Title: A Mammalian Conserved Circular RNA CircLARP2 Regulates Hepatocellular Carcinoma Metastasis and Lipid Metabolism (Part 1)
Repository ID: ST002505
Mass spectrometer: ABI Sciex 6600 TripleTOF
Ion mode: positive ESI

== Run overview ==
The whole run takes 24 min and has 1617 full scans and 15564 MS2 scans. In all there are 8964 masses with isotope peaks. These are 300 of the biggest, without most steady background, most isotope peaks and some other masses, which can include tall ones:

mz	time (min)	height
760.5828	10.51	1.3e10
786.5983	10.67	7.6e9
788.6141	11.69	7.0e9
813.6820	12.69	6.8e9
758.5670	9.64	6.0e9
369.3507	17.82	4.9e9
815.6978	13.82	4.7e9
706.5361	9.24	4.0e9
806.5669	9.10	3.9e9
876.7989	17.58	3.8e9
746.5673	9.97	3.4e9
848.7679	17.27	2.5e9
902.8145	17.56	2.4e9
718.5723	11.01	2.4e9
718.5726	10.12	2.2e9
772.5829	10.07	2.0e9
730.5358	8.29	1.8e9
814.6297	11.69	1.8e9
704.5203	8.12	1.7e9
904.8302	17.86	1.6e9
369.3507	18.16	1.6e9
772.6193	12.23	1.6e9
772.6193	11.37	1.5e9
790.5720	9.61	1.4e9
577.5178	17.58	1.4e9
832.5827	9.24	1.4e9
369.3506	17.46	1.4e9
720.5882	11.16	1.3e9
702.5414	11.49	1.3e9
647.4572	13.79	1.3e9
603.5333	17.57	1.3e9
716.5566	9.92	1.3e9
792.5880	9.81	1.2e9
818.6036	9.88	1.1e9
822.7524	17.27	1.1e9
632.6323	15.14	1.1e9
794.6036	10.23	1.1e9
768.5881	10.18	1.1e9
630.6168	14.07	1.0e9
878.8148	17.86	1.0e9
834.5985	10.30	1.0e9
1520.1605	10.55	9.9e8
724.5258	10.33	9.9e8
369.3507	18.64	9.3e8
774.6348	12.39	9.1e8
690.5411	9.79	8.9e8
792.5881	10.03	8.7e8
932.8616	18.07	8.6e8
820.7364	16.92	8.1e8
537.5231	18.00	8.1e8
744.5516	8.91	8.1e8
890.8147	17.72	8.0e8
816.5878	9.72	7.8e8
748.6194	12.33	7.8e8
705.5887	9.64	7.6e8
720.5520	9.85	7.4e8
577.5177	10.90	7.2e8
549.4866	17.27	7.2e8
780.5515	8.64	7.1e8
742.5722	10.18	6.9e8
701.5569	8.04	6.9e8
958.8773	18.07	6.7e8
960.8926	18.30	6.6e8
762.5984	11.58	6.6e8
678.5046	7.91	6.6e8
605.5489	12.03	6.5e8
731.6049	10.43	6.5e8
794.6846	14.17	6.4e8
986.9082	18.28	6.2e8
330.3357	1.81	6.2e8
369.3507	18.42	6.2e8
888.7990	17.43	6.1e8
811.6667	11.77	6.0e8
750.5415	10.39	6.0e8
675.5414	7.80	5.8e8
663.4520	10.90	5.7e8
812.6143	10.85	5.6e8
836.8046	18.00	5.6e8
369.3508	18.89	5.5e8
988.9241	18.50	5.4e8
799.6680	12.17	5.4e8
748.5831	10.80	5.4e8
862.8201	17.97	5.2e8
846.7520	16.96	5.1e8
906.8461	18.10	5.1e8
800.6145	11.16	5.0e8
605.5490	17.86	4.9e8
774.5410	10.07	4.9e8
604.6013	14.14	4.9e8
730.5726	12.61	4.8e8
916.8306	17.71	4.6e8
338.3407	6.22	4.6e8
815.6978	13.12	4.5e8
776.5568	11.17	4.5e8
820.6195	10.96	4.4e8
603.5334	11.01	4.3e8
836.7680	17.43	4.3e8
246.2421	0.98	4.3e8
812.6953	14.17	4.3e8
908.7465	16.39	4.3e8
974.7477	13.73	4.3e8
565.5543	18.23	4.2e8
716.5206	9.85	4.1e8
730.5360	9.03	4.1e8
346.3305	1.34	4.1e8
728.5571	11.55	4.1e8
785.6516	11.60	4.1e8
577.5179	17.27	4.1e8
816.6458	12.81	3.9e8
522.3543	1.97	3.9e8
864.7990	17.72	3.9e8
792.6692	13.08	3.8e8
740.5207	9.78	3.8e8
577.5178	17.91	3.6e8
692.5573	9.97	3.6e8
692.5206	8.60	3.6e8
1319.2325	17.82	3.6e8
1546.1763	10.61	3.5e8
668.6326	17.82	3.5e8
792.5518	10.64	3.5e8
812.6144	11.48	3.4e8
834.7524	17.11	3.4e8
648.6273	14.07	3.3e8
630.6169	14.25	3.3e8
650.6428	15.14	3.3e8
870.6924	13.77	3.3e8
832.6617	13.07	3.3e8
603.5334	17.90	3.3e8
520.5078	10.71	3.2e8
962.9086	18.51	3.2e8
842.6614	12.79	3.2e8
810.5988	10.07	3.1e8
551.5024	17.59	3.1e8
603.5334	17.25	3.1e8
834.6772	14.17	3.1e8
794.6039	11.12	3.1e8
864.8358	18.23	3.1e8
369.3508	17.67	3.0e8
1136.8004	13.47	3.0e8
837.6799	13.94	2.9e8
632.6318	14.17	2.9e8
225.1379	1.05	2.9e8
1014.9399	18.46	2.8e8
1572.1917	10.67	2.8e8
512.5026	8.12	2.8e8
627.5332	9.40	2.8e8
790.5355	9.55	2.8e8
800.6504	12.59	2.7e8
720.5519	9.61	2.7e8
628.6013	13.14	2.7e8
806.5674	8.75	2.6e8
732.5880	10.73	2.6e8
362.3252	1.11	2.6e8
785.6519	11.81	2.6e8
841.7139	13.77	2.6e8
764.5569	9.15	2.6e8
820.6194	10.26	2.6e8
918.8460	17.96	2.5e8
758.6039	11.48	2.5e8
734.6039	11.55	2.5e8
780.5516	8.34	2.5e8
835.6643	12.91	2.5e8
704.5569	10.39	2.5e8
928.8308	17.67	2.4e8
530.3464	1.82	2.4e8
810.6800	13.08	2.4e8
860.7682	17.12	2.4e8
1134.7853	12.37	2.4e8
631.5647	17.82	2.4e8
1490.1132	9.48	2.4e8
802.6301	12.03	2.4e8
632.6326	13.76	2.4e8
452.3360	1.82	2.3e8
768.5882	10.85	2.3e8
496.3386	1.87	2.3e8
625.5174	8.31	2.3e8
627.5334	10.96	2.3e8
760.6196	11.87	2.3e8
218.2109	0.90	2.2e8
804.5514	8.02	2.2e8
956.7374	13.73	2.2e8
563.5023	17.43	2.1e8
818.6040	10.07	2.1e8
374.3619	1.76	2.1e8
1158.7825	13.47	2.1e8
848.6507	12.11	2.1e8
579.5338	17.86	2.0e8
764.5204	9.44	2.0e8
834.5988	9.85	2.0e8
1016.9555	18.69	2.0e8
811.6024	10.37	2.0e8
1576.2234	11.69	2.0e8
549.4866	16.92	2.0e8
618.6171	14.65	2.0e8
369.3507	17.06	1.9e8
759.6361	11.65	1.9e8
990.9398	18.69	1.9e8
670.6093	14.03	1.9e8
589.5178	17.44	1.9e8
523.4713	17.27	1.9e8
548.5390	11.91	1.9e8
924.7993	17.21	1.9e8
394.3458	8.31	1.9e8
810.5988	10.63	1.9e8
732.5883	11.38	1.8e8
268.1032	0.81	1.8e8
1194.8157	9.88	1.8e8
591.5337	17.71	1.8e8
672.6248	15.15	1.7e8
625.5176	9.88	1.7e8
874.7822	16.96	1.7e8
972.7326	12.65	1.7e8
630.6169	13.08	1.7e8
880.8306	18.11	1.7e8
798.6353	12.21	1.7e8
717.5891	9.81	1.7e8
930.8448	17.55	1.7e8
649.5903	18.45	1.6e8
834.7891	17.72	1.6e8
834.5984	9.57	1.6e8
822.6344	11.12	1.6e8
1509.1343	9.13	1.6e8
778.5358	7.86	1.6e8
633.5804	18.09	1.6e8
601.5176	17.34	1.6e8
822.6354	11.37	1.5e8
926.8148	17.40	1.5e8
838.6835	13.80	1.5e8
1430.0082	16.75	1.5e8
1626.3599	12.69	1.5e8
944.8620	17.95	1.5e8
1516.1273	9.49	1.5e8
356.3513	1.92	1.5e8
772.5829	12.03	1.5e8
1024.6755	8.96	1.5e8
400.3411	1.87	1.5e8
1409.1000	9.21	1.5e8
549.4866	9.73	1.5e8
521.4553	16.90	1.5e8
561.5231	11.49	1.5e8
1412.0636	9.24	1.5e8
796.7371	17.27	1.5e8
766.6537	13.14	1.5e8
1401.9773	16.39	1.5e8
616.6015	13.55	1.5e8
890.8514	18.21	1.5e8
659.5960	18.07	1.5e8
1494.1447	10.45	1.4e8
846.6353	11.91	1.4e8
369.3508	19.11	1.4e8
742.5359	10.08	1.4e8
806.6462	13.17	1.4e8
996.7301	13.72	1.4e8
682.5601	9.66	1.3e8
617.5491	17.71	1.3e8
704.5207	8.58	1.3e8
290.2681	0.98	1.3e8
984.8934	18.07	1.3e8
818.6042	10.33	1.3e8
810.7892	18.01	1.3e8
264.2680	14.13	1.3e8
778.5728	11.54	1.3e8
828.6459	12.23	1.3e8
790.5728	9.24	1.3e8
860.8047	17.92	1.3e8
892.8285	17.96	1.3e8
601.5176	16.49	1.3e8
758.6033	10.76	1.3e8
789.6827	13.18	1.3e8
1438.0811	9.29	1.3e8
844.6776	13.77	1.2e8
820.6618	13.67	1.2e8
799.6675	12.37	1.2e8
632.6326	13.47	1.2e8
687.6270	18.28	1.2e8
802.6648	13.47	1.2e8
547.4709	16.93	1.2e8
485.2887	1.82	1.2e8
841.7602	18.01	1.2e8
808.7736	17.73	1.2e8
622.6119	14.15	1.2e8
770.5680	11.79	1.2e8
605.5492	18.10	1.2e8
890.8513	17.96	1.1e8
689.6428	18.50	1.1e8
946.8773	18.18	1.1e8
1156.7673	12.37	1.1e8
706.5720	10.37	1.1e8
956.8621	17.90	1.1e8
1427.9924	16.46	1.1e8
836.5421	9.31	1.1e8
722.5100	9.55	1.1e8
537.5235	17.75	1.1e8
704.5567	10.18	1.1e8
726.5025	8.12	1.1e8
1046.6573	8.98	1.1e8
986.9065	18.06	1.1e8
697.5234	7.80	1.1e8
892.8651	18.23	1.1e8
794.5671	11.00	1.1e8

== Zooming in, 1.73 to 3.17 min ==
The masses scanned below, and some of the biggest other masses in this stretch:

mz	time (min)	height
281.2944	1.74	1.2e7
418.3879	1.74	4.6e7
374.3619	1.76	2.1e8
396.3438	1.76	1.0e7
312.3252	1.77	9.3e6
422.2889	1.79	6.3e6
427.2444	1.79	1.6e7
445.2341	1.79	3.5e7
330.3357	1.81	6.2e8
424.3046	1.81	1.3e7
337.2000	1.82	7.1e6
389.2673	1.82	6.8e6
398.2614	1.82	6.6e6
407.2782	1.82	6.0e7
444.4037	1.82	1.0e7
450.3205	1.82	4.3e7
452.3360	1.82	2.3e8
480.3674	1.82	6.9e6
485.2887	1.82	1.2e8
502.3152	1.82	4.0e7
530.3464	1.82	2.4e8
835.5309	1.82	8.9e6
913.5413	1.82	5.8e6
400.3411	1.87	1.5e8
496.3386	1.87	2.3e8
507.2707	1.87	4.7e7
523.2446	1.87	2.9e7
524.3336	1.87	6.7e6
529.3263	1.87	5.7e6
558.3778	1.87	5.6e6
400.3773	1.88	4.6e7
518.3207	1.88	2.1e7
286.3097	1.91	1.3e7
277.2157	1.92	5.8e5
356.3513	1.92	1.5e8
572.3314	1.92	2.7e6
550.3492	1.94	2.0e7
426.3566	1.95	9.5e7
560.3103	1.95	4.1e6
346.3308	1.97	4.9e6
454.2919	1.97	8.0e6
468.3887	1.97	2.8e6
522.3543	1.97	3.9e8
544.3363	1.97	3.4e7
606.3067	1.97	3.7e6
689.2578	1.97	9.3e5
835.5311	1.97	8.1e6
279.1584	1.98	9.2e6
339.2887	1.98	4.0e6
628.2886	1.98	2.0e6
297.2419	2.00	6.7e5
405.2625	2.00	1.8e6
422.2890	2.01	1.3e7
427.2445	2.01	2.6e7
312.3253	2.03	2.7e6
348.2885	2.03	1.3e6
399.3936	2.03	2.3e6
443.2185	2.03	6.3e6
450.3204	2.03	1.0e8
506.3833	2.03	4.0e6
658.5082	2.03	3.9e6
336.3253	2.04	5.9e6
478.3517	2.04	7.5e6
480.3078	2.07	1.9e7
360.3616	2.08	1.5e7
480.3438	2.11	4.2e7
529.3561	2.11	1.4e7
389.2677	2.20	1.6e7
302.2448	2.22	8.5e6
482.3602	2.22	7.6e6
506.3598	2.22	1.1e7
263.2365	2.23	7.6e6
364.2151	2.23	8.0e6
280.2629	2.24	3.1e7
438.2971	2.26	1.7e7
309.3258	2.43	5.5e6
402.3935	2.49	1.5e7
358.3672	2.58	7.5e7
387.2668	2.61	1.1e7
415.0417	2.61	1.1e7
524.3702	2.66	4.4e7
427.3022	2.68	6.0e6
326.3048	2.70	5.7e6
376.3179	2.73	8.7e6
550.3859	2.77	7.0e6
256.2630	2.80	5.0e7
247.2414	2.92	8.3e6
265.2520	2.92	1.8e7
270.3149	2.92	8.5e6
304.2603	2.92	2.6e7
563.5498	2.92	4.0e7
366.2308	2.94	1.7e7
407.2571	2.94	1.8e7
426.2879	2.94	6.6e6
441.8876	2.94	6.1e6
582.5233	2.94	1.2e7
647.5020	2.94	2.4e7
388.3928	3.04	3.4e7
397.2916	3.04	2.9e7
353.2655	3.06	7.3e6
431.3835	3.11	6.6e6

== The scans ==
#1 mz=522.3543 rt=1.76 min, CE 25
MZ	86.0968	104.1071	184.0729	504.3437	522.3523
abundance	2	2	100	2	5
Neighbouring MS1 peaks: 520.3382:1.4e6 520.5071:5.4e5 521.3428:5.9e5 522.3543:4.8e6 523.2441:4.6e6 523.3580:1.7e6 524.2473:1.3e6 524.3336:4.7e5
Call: Composition C26H53NO7P+; not identified further.
Peaks: m/z 522.3523 precursor; m/z 184.0729 C5H15NO4P+

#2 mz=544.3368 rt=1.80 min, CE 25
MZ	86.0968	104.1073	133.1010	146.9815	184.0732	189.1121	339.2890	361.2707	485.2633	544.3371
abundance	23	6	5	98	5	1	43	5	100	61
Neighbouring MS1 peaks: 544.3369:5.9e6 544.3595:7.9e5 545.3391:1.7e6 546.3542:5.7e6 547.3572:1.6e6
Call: Elutes with scan 1, and the two masses fit one molecule, C26H52NO7P, as [M+H]+ there and [M+Na]+ here. So this ion is probably C26H52NNaO7P+.
Peaks: m/z 544.3371 precursor; m/z 485.2633 C23H43NaO7P+ (C3H9N lost); m/z 361.2707 C21H38NaO3+; m/z 339.2890 C21H39O3+; m/z 146.9815 C2H5NaO4P+; m/z 133.1010 C10H13+; m/z 104.1073 C5H14NO+; m/z 86.0968 C5H12N+

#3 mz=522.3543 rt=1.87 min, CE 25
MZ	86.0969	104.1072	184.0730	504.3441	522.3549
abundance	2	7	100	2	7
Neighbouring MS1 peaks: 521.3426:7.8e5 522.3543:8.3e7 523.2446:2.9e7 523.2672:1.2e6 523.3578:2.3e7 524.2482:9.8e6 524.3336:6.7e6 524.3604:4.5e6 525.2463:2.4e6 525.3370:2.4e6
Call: Elutes with scan 2, and together they fit one molecule, C26H52NO7P, as [M+Na]+ there and [M+H]+ here. So this ion is probably C26H53NO7P+.
Peaks: m/z 522.3549 precursor; m/z 184.0730 C5H15NO4P+; m/z 104.1072 C5H14NO+

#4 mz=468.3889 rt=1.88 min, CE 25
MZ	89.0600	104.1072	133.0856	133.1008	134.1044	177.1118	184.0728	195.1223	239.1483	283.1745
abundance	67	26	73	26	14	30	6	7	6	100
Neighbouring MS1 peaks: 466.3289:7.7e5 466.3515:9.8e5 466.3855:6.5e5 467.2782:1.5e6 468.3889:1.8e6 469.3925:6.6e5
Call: Composition C24H54NO7+; not identified further. Likely class: Organooxygen compounds.
Peaks: m/z 283.1745 C12H27O7+; m/z 239.1483 C10H23O6+; m/z 195.1223 C8H19O5+; m/z 133.1008 C10H13+

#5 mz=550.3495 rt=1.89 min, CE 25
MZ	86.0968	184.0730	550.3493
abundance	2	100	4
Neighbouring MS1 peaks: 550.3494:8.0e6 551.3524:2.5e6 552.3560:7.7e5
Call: Composition C27H53NO8P+; not identified further.
Peaks: m/z 550.3493 precursor; m/z 184.0730 C5H15NO4P+

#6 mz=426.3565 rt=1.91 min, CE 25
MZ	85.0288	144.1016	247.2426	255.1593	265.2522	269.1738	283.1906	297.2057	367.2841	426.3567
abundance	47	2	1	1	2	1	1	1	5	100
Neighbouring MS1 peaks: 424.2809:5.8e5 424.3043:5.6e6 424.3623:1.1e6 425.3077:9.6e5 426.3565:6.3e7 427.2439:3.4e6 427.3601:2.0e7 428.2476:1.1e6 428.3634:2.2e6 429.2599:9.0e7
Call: CAR 18:1, C25H47NO4, [M+H]+ (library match).
Peaks: m/z 426.3567 precursor; m/z 367.2841 C22H39O4+ (C3H9N lost); m/z 283.1906 C16H27O4+; m/z 265.2522 C18H33O+; m/z 255.1593 C14H23O4+; m/z 247.2426 C18H31+; m/z 144.1016 C7H14NO2+; m/z 85.0288 C4H5O2+

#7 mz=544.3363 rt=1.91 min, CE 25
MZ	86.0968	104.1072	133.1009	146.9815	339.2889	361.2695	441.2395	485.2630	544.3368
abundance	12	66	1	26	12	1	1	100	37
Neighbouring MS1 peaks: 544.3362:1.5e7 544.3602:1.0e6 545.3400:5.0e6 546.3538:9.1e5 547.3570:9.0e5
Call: Comes out with scan 1, and the two masses fit one molecule, C26H52NO7P, as [M+H]+ there and [M+Na]+ here. [M+Na]+ of LPC 18:1, C26H52NO7P; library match, given at the level the spectrum supports.
Peaks: m/z 544.3368 precursor; m/z 485.2630 C23H43NaO7P+ (C3H9N lost); m/z 339.2889 C21H39O3+; m/z 146.9815 C2H5NaO4P+; m/z 104.1072 C5H14NO+; m/z 86.0968 C5H12N+

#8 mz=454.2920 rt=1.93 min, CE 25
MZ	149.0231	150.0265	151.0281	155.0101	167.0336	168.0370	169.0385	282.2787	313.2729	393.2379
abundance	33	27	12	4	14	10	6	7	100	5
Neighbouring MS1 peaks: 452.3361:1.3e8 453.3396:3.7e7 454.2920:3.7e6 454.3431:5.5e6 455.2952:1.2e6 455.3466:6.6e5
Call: Composition C21H45NO7P+; not identified further. The spectrum may be mixed.

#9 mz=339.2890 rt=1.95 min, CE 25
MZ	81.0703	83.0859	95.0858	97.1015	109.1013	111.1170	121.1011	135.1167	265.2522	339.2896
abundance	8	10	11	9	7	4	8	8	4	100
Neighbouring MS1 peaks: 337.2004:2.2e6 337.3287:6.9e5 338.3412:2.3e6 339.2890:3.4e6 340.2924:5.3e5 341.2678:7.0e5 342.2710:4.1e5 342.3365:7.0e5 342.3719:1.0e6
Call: Composition C21H39O3+; not identified further. Likely class: Glycerolipids.
Peaks: m/z 339.2896 precursor; m/z 265.2522 C18H33O+ (C3H6O2 lost); m/z 135.1167 C10H15+; m/z 121.1011 C9H13+; m/z 111.1170 C8H15+; m/z 109.1013 C8H13+; m/z 97.1015 C7H13+; m/z 95.0858 C7H11+; m/z 83.0859 C6H11+; m/z 81.0703 C6H9+

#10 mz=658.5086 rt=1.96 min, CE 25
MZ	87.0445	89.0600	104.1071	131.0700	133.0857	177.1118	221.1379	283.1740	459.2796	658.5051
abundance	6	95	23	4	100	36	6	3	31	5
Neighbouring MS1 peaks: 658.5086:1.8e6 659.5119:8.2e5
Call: Composition C33H72NO11+; not identified further. Likely class: Organooxygen compounds.
Peaks: m/z 658.5051 precursor; m/z 459.2796 C20H43O11+; m/z 221.1379 C10H21O5+; m/z 177.1118 C8H17O4+; m/z 133.0857 C6H13O3+; m/z 89.0600 C4H9O2+; m/z 87.0445 C4H7O2+

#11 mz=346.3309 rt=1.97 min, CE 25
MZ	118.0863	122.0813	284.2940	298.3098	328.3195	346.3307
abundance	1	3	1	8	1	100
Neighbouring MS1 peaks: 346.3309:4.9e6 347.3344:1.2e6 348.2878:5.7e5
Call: C20H44NO3+; most likely C20H43NO3 as [M+H]+. No structure assigned.
Candidates for C20H43NO3 [M+H]+, with the chance of each: N,N-bis(2-hydroxyethyl)hexadecan-1-amine oxide, CCCCCCCCCCCCCCCC[N+]([O-])(CCO)CCO (46%); not listed (54%)
Peaks: m/z 346.3307 precursor; m/z 298.3098 C19H40NO+ (CH4O2 lost); m/z 122.0813 C4H12NO3+; m/z 118.0863 C5H12NO2+

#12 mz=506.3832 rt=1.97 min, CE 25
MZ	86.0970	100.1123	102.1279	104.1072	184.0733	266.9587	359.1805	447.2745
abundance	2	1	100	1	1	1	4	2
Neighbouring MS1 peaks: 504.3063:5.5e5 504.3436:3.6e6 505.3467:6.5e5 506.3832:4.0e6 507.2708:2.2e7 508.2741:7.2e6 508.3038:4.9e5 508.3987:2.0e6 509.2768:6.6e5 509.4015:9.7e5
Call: Tentative composition C30H52NO5+.
Peaks: m/z 102.1279 C6H16N+

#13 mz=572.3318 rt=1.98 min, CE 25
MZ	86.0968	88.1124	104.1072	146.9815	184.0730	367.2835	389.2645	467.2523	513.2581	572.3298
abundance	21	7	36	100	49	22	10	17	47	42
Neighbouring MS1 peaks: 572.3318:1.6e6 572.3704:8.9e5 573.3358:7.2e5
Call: C27H52NNaO8P+; most likely C27H52NO8P as [M+Na]+. No structure assigned. Likely class: Glycerophospholipids.
Candidates for C27H52NO8P [M+Na]+, with the chance of each: CCCCCCCCC=CCCCCCCCC(=O)OCC(COP(=O)([O-])OCC[N+](C)(C)C)OC=O (10%); not listed (90%)
Peaks: m/z 572.3298 precursor; m/z 513.2581 C24H43NaO8P+ (C3H9N lost); m/z 467.2523 C23H41NaO6P+; m/z 367.2835 C22H39O4+; m/z 146.9815 C2H5NaO4P+; m/z 104.1072 C5H14NO+; m/z 88.1124 C5H14N+; m/z 86.0968 C5H12N+

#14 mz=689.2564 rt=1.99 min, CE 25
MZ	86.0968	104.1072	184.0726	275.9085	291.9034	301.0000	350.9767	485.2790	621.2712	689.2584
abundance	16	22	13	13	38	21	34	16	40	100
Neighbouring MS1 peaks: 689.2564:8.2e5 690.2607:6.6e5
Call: Fragments with one fitting formula: 104.1072 C5H14NO+, 86.0968 C5H12N+. Commonly read as 104.1072 (choline), though other structures fit.

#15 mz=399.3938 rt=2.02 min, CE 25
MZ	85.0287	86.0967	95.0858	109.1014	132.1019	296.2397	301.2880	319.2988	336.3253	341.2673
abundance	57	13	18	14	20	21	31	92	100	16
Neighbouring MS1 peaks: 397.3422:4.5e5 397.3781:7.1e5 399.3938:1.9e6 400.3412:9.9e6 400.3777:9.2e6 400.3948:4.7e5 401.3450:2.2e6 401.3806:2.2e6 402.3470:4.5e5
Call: Tentative formulas, best first: C24H51N2O2+, score 0.59. The first would be C24H50N2O2 as [M+H]+. Assuming C24H51N2O2+: assigned ions: 336.3253 C22H42NO+, 132.1019 C6H14NO2+, 109.1014 C8H13+, 95.0858 C7H11+, 86.0967 C5H12N+, 85.0287 C4H5O2+.

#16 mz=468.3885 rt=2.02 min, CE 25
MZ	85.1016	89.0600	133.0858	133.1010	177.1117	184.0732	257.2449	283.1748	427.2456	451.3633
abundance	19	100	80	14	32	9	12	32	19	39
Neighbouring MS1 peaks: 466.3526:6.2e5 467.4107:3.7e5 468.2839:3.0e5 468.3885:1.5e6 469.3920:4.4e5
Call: C24H54NO7+; most likely C24H50O7 as [M+NH4]+. No structure assigned. Likely class: Organooxygen compounds.
Candidates for C24H50O7 [M+NH4]+, with the chance of each: Hexaethylene glycol monododecyl ether, CCCCCCCCCCCCOCCOCCOCCOCCOCCOCCO (38%); CCCCCCCCCCC(C)OCCOCCOCCOCCOCCOCCO (in silico) (5%); not listed (57%)
Peaks: m/z 451.3633 C24H51O7+ (NH3 lost); m/z 283.1748 C12H27O7+; m/z 133.1010 C10H13+; m/z 85.1016 C6H13+

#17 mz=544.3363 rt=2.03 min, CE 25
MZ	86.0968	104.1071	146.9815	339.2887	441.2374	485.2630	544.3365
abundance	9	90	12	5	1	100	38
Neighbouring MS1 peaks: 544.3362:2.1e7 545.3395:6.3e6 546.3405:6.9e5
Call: This mass peaks at the same time as that of scan 1, and the two masses fit one molecule, C26H52NO7P, as [M+H]+ there and [M+Na]+ here. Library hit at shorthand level: LPC 18:1 | C26H52NO7P | [M+Na]+.
Peaks: m/z 544.3365 precursor; m/z 485.2630 C23H43NaO7P+ (C3H9N lost); m/z 441.2374 C21H39NaO6P+; m/z 339.2887 C21H39O3+; m/z 146.9815 C2H5NaO4P+; m/z 104.1071 C5H14NO+; m/z 86.0968 C5H12N+

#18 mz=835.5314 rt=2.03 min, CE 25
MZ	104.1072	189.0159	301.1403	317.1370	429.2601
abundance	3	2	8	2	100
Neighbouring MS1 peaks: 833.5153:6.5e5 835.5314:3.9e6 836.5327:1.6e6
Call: Tentative composition C48H76NaO10+.

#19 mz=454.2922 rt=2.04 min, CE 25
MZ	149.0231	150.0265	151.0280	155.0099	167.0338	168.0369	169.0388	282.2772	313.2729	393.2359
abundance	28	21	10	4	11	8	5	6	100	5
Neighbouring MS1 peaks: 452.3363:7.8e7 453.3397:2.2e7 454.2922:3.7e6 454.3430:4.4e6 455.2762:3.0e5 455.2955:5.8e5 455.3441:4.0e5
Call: Composition C21H45NO7P+; not identified further. The spectrum may be mixed.

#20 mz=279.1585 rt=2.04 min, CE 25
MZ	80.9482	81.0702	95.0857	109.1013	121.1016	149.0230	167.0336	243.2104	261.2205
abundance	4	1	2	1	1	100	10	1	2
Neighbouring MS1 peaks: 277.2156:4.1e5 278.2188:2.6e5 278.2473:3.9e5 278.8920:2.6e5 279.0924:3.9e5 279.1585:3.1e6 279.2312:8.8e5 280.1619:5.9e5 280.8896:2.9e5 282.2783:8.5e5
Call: [M+H]+ of C16H22O4; a weak lead is Dibutyl phthalate, CCCCOC(=O)c1ccccc1C(=O)OCCCC or something close to it. Likely class: Benzene and substituted derivatives.
Peaks: m/z 167.0336 C8H7O4+; m/z 149.0230 C8H5O3+

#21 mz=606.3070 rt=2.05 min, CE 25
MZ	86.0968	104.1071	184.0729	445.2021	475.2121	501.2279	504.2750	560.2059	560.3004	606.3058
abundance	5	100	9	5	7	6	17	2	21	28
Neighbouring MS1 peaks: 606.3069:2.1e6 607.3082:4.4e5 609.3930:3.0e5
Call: Fragments with one fitting formula: 104.1071 C5H14NO+, 86.0968 C5H12N+. Commonly read as 104.1071 (choline), though other structures fit.

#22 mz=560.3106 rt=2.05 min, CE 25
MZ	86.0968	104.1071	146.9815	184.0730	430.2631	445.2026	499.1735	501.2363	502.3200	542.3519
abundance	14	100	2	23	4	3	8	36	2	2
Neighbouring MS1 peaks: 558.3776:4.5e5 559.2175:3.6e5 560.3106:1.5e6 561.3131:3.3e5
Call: Elutes with scan 7, and together they fit one molecule, C26H52NO7P, as [M+Na]+ there and [M+K]+ here. Likely the lipid LPC 18:1 (C26H52NO7P, [M+K]+).
Peaks: m/z 104.1071 C5H14NO+; m/z 86.0968 C5H12N+

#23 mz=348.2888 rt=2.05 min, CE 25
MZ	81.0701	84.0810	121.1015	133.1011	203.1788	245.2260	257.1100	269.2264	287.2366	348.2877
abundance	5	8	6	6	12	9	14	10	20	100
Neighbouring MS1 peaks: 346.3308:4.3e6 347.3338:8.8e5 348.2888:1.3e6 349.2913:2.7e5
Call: Fragments with one fitting formula: 133.1011 C10H13+, 121.1015 C9H13+, 84.0810 C5H10N+, 81.0701 C6H9+. Commonly read as 84.0810 (lysine or pipecolate immonium), though other structures fit.

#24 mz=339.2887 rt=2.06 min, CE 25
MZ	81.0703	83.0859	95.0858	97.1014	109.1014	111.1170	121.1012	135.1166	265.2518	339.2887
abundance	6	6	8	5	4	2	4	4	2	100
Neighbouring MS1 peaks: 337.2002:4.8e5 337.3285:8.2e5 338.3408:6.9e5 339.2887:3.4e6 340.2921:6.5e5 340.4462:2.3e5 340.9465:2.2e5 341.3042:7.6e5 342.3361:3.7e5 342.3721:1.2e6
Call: Composition C21H39O3+; not identified further.
Peaks: m/z 339.2887 precursor; m/z 265.2518 C18H33O+ (C3H6O2 lost); m/z 135.1166 C10H15+; m/z 121.1012 C9H13+; m/z 111.1170 C8H15+; m/z 109.1014 C8H13+; m/z 97.1014 C7H13+; m/z 95.0858 C7H11+; m/z 83.0859 C6H11+; m/z 81.0703 C6H9+

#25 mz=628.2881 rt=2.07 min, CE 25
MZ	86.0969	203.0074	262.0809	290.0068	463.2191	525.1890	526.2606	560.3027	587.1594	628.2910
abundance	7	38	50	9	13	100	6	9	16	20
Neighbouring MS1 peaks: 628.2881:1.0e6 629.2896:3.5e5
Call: Fragments with one fitting formula: 86.0969 C5H12N+.

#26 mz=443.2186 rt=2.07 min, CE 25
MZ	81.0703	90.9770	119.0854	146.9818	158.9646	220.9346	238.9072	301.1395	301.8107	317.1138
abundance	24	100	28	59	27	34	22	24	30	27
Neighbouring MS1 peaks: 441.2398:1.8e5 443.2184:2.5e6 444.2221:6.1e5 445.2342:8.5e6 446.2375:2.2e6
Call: Composition C24H36KO5+; not identified further. Another ion of the same compound would help confirm this.

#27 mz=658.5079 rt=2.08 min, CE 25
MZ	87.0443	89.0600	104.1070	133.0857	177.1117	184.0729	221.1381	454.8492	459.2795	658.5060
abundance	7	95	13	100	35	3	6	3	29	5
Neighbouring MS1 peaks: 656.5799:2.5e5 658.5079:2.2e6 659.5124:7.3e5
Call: C33H72NO11+; most likely C33H68O11 as [M+NH4]+. No structure assigned. Likely class: Organooxygen compounds.
Candidates for C33H68O11 [M+NH4]+, with the chance of each: C13-Alcohol-10-ethoxylate, CCCCCCCCCCCCCOCCOCCOCCOCCOCCOCCOCCOCCOCCOCCO (23%); CCCCCCCCCCCC(C)OCCOCCOCCOCCOCCOCCOCCOCCOCCOCCO (20%); CC(C)CCCCCCCCCCOCCOCCOCCOCCOCCOCCOCCOCCOCCOCCO (5%); not listed (52%)
Peaks: m/z 658.5060 precursor; m/z 459.2795 C20H43O11+; m/z 221.1381 C10H21O5+; m/z 177.1117 C8H17O4+; m/z 133.0857 C6H13O3+; m/z 89.0600 C4H9O2+; m/z 87.0443 C4H7O2+

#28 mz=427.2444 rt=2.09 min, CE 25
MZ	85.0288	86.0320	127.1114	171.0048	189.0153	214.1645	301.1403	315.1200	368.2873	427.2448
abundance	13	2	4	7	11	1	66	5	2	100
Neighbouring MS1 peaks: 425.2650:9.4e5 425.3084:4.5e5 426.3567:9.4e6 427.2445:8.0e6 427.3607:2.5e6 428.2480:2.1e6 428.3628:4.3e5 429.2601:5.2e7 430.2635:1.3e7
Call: Appears at about the same time as scan 26, and together they fit one molecule, C24H36O5, as [M+K]+ there and [M+Na]+ here. So this ion is probably C24H36NaO5+.

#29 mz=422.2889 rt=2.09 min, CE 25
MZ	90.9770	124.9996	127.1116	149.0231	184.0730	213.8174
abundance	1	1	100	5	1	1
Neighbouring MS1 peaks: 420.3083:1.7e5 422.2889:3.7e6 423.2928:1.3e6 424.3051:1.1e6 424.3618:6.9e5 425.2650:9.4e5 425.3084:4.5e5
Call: Appears at about the same time as scan 28, and the two masses fit one molecule, C24H36O5, as [M+Na]+ there and [M+NH4]+ here. That would make the ion C24H40NO5+.
Peaks: m/z 149.0231 C8H5O3+; m/z 127.1116 C8H15O+

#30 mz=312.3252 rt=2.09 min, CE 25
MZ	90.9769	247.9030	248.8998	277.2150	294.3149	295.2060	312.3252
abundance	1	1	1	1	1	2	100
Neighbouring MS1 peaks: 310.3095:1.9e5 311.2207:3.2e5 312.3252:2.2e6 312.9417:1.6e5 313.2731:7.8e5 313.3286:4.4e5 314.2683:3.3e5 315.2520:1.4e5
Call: Tentative composition C20H42NO+. A better scan would help confirm this.

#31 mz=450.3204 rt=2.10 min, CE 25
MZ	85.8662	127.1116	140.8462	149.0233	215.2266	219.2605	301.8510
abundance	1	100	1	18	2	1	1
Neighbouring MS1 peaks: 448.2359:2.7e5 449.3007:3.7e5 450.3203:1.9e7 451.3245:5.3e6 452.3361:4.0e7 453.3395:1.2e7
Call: Composition C26H44NO5+; not identified further.
Peaks: m/z 149.0233 C8H5O3+; m/z 127.1116 C8H15O+

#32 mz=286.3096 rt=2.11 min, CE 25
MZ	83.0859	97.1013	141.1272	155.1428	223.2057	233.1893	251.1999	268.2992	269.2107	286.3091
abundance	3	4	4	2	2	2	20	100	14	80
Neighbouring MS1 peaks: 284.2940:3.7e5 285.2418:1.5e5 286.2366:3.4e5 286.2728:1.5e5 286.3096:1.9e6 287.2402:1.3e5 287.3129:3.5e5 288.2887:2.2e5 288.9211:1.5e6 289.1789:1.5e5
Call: C18H40NO+; most likely C18H39NO as [M+H]+. No structure assigned.
Peaks: m/z 286.3091 precursor; m/z 268.2992 C18H38N+ (H2O lost); m/z 97.1013 C7H13+

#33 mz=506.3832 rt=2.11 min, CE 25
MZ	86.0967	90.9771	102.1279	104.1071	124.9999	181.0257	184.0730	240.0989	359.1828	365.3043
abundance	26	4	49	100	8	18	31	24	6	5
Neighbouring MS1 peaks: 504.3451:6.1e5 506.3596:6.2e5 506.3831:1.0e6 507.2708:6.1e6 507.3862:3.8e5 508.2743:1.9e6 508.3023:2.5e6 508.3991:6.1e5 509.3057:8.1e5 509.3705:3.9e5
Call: Fragments with one fitting formula: 104.1071 C5H14NO+, 102.1279 C6H16N+, 86.0967 C5H12N+. Commonly read as 104.1071 (choline), though other structures fit.

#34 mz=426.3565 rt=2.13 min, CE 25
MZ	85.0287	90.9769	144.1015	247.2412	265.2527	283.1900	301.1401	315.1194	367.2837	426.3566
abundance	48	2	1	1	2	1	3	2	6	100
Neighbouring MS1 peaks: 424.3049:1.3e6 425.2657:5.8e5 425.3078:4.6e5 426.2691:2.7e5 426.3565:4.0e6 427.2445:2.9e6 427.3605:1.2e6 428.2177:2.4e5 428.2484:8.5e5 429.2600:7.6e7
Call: CAR 18:1, C25H47NO4, [M+H]+ (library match). The chain is known only by its carbons and double bonds. Compound class: acylcarnitine.
Peaks: m/z 426.3566 precursor; m/z 367.2837 C22H39O4+ (C3H9N lost); m/z 283.1900 C16H27O4+; m/z 265.2527 C18H33O+; m/z 144.1015 C7H14NO2+; m/z 85.0287 C4H5O2+

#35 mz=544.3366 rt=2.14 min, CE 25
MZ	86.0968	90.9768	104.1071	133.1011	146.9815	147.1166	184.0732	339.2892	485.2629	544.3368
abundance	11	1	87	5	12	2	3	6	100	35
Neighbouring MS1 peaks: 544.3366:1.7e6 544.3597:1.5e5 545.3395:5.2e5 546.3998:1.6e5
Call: This mass peaks at the same time as that of scan 1, and the two masses fit one molecule, C26H52NO7P, as [M+H]+ there and [M+Na]+ here. LPC 18:1, C26H52NO7P, [M+Na]+ (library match). The chain is known only by its carbons and double bonds.
Peaks: m/z 544.3368 precursor; m/z 485.2629 C23H43NaO7P+ (C3H9N lost); m/z 339.2892 C21H39O3+; m/z 146.9815 C2H5NaO4P+; m/z 104.1071 C5H14NO+; m/z 86.0968 C5H12N+

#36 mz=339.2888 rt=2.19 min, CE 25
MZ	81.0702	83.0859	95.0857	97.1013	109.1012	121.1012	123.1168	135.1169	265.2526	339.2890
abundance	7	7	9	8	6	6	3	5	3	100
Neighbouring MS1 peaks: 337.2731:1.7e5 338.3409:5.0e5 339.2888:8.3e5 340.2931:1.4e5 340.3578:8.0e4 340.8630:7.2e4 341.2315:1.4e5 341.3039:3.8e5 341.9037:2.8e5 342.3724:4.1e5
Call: Composition C21H39O3+; not identified further. Likely class: Glycerolipids.
Peaks: m/z 339.2890 precursor; m/z 265.2526 C18H33O+ (C3H6O2 lost); m/z 135.1169 C10H15+; m/z 123.1168 C9H15+; m/z 121.1012 C9H13+; m/z 109.1012 C8H13+; m/z 97.1013 C7H13+; m/z 95.0857 C7H11+; m/z 83.0859 C6H11+; m/z 81.0702 C6H9+

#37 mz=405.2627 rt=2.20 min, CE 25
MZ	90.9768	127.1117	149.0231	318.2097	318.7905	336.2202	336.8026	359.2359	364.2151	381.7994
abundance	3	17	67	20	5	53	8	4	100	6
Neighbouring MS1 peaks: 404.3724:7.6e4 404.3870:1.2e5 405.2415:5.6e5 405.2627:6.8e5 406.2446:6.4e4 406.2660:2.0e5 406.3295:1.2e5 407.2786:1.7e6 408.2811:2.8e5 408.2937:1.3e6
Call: Elutes with scan 28, and the two masses fit one molecule, C24H36O5, as [M+Na]+ there and [M+H]+ here. That would make the ion C24H37O5+.

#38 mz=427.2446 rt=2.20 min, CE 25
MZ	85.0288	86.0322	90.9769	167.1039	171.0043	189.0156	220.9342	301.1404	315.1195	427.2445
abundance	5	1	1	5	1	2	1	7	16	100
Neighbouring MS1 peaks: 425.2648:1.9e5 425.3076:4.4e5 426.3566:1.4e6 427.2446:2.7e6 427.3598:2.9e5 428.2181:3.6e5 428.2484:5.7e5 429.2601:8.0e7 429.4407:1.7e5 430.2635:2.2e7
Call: Elutes with scan 26, and the two masses fit one molecule, C24H36O5, as [M+K]+ there and [M+Na]+ here. The ion is then C24H36NaO5+.
Candidates for C24H36O5 [M+Na]+, with the chance of each: 2-O-octanoyl 1-O-octyl benzene-1,2-dicarboxylate, CCCCCCCCOC(=O)c1ccccc1C(=O)OC(=O)CCCCCCC (35%); CCCCC(CC)COC(=O)c1ccccc1C(=O)OCC(CC)CCC(C)=O (in silico) (4%); not listed (61%)
Peaks: m/z 427.2445 precursor; m/z 301.1404 C16H22NaO4+; m/z 189.0156 C8H6NaO4+; m/z 167.1039 C8H16NaO2+; m/z 85.0288 C4H5O2+

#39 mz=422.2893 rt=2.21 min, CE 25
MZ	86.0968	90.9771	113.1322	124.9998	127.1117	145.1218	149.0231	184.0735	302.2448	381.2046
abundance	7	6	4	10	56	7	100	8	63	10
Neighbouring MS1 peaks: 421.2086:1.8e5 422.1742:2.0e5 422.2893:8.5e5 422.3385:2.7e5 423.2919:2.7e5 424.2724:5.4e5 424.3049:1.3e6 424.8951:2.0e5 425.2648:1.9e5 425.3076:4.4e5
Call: Comes out with scan 28, and the two masses fit one molecule, C24H36O5, as [M+Na]+ there and [M+NH4]+ here. That would make the ion C24H40NO5+.
Peaks: m/z 149.0231 C8H5O3+; m/z 145.1218 C8H17O2+; m/z 127.1117 C8H15O+; m/z 113.1322 C8H17+

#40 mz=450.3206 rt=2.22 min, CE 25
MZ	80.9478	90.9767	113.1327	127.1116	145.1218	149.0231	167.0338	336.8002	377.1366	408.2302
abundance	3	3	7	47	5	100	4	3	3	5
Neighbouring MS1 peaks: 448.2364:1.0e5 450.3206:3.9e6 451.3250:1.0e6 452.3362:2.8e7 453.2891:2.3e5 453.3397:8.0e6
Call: Tentative composition C26H44NO5+. Likely class: Benzene and substituted derivatives.
Peaks: m/z 167.0338 C8H7O4+; m/z 149.0231 C8H5O3+; m/z 145.1218 C8H17O2+; m/z 127.1116 C8H15O+; m/z 113.1327 C8H17+

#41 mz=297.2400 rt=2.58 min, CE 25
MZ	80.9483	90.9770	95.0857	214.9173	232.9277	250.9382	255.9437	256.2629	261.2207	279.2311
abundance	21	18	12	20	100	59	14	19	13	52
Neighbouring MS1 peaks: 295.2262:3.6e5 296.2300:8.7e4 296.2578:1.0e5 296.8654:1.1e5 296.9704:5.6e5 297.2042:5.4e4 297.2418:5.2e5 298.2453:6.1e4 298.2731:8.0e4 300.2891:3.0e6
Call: Precursor loses H2O to 279.2311. Fragments with one fitting formula: 95.0857 C7H11+. The spectrum may be mixed.

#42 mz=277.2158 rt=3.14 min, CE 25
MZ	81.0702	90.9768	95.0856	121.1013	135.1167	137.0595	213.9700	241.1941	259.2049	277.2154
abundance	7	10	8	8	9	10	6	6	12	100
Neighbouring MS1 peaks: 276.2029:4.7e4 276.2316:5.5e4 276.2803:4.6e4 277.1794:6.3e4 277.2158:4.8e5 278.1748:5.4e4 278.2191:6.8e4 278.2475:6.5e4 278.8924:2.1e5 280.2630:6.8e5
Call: Composition C18H29O2+; not identified further.
Peaks: m/z 277.2154 precursor; m/z 259.2049 C18H27O+ (H2O lost); m/z 137.0595 C8H9O2+; m/z 135.1167 C10H15+; m/z 121.1013 C9H13+; m/z 95.0856 C7H11+; m/z 81.0702 C6H9+

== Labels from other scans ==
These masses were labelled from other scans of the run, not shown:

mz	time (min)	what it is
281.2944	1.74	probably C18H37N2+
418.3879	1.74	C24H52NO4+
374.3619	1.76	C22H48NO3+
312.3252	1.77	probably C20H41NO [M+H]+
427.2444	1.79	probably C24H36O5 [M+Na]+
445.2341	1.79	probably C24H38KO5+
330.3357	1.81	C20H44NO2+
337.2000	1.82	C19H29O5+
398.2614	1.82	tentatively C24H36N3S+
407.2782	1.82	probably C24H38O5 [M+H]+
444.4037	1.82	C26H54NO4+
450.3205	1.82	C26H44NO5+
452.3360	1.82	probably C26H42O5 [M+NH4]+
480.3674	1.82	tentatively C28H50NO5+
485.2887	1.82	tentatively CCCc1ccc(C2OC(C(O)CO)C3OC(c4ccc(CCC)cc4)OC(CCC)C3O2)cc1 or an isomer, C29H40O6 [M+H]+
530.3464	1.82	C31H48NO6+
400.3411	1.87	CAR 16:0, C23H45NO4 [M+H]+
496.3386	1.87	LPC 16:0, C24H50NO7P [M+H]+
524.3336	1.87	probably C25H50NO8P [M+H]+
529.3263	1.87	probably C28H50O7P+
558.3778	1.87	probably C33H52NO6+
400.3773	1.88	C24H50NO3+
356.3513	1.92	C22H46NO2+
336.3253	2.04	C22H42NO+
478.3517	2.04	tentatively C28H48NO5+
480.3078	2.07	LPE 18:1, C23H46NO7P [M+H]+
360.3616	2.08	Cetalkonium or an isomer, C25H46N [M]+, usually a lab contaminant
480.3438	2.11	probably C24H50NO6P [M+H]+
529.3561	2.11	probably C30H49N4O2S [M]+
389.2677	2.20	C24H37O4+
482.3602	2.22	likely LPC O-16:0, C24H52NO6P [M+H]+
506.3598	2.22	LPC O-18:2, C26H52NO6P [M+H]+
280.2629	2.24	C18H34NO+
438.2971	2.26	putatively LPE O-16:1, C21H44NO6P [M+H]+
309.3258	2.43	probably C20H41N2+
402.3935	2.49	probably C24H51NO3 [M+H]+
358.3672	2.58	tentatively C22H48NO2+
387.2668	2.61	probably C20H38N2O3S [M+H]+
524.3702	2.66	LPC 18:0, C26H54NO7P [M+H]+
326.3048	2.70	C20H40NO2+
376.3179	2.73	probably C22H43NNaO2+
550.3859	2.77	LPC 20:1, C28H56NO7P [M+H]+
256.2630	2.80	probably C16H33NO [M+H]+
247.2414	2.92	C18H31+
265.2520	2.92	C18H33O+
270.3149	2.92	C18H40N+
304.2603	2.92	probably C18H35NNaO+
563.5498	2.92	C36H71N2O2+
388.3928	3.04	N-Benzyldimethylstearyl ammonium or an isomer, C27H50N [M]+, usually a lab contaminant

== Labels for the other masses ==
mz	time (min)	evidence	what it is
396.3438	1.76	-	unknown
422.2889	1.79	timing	probably [M+NH4]+ of the molecule that gives 427.2444 (C24H36O5)
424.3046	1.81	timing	probably [M+NH4]+ of the molecule that gives 407.2782 (C24H38O5)
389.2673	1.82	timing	probably [M+H-H2O]+ of the molecule that gives 407.2782 (C24H38O5)
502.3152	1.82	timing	probably [M+NH4]+ of the molecule that gives 485.2887 (C29H40O6)
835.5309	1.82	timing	probably [2M+Na]+ of the molecule that gives 407.2782 (C24H38O5)
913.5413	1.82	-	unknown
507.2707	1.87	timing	probably [M+Na]+ of the molecule that gives 485.2887 (C29H40O6)
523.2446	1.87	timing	probably [M+K]+ of the molecule that gives 485.2887 (C29H40O6)
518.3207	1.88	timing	probably [M+Na]+ of the molecule that gives 496.3386 (LPC 16:0)
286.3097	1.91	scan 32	probably C18H39NO [M+H]+
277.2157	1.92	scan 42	C18H29O2+
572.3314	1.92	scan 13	probably C27H52NO8P [M+Na]+
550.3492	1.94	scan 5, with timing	probably [M+H]+ of the molecule that gives 572.3314 (C27H52NO8P)
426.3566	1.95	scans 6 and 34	putatively CAR 18:1, C25H47NO4 [M+H]+
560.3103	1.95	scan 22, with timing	probably [M+K]+ of the molecule that gives 544.3363 (putatively LPC 18:1)
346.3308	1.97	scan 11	probably C20H43NO3 [M+H]+
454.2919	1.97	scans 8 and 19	probably C21H45NO7P+ (the spectrum may be mixed)
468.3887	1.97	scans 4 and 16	probably C24H50O7 [M+NH4]+
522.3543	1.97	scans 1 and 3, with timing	probably [M+H]+ of the molecule that gives 544.3363 (putatively LPC 18:1)
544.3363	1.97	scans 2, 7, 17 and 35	putatively LPC 18:1, C26H52NO7P [M+Na]+
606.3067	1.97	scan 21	unknown
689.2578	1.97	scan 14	unknown
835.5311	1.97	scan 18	tentatively C48H76NaO10+
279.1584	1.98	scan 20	tentatively Dibutyl phthalate or an isomer, C16H22O4 [M+H]+, usually a lab contaminant
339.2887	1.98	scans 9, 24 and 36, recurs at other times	C21H39O3+ (perhaps background, or a peak's tail)
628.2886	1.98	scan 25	unknown
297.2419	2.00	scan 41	unknown
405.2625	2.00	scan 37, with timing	probably [M+H]+ of the molecule that gives 427.2445 (C24H36O5)
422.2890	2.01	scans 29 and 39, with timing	probably [M+NH4]+ of the molecule that gives 427.2445 (C24H36O5)
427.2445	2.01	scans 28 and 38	probably C24H36O5 [M+Na]+
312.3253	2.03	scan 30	tentatively C20H42NO+
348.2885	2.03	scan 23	unknown
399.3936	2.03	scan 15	unknown
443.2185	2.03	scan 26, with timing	probably [M+K]+ of the molecule that gives 427.2445 (C24H36O5)
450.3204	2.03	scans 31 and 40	C26H44NO5+
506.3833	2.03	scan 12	tentatively C30H52NO5+
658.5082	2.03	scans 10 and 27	probably C33H68O11 [M+NH4]+
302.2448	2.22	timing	probably [M+Na]+ of the molecule that gives 280.2629 (C18H33NO)
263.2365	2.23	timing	probably [M+H-NH3]+ of the molecule that gives 280.2629 (C18H33NO)
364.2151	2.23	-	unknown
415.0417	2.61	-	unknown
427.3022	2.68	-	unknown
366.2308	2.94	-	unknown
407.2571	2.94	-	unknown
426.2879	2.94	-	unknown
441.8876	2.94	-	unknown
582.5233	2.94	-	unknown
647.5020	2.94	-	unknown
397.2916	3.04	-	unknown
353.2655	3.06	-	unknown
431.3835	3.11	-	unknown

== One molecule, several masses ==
- At 1.79 min, 2 masses probably come from one molecule, C24H36O5: 427.2444 [M+Na]+ and 422.2889 [M+NH4]+.
- At 1.82 min, 4 masses probably come from one molecule, tentatively CCCc1ccc(C2OC(C(O)CO)C3OC(c4ccc(CCC)cc4)OC(CCC)C3O2)cc1 or an isomer (C29H40O6): 485.2887 [M+H]+, 507.2707 [M+Na]+, 502.3152 [M+NH4]+ and 523.2446 [M+K]+.
- At 1.82 min, 4 masses probably come from one molecule, C24H38O5: 407.2782 [M+H]+, 424.3046 [M+NH4]+, 389.2673 [M+H-H2O]+ and 835.5309 [2M+Na]+.
- At 1.87 min, 2 masses probably come from one molecule, LPC 16:0 (C24H50NO7P): 496.3386 [M+H]+ and 518.3207 [M+Na]+.
- At 1.92 min, 2 masses probably come from one molecule, C27H52NO8P: 572.3314 [M+Na]+ and 550.3492 [M+H]+.
- At 1.97 min, 3 masses probably come from one molecule, putatively LPC 18:1 (C26H52NO7P): 544.3363 [M+Na]+, 522.3543 [M+H]+ and 560.3103 [M+K]+.
- At 2.01 min, 4 masses probably come from one molecule, C24H36O5: 427.2445 [M+Na]+, 405.2625 [M+H]+, 422.2890 [M+NH4]+ and 443.2185 [M+K]+.
- At 2.24 min, 3 masses probably come from one molecule, C18H33NO: 280.2629 [M+H]+, 302.2448 [M+Na]+ and 263.2365 [M+H-NH3]+.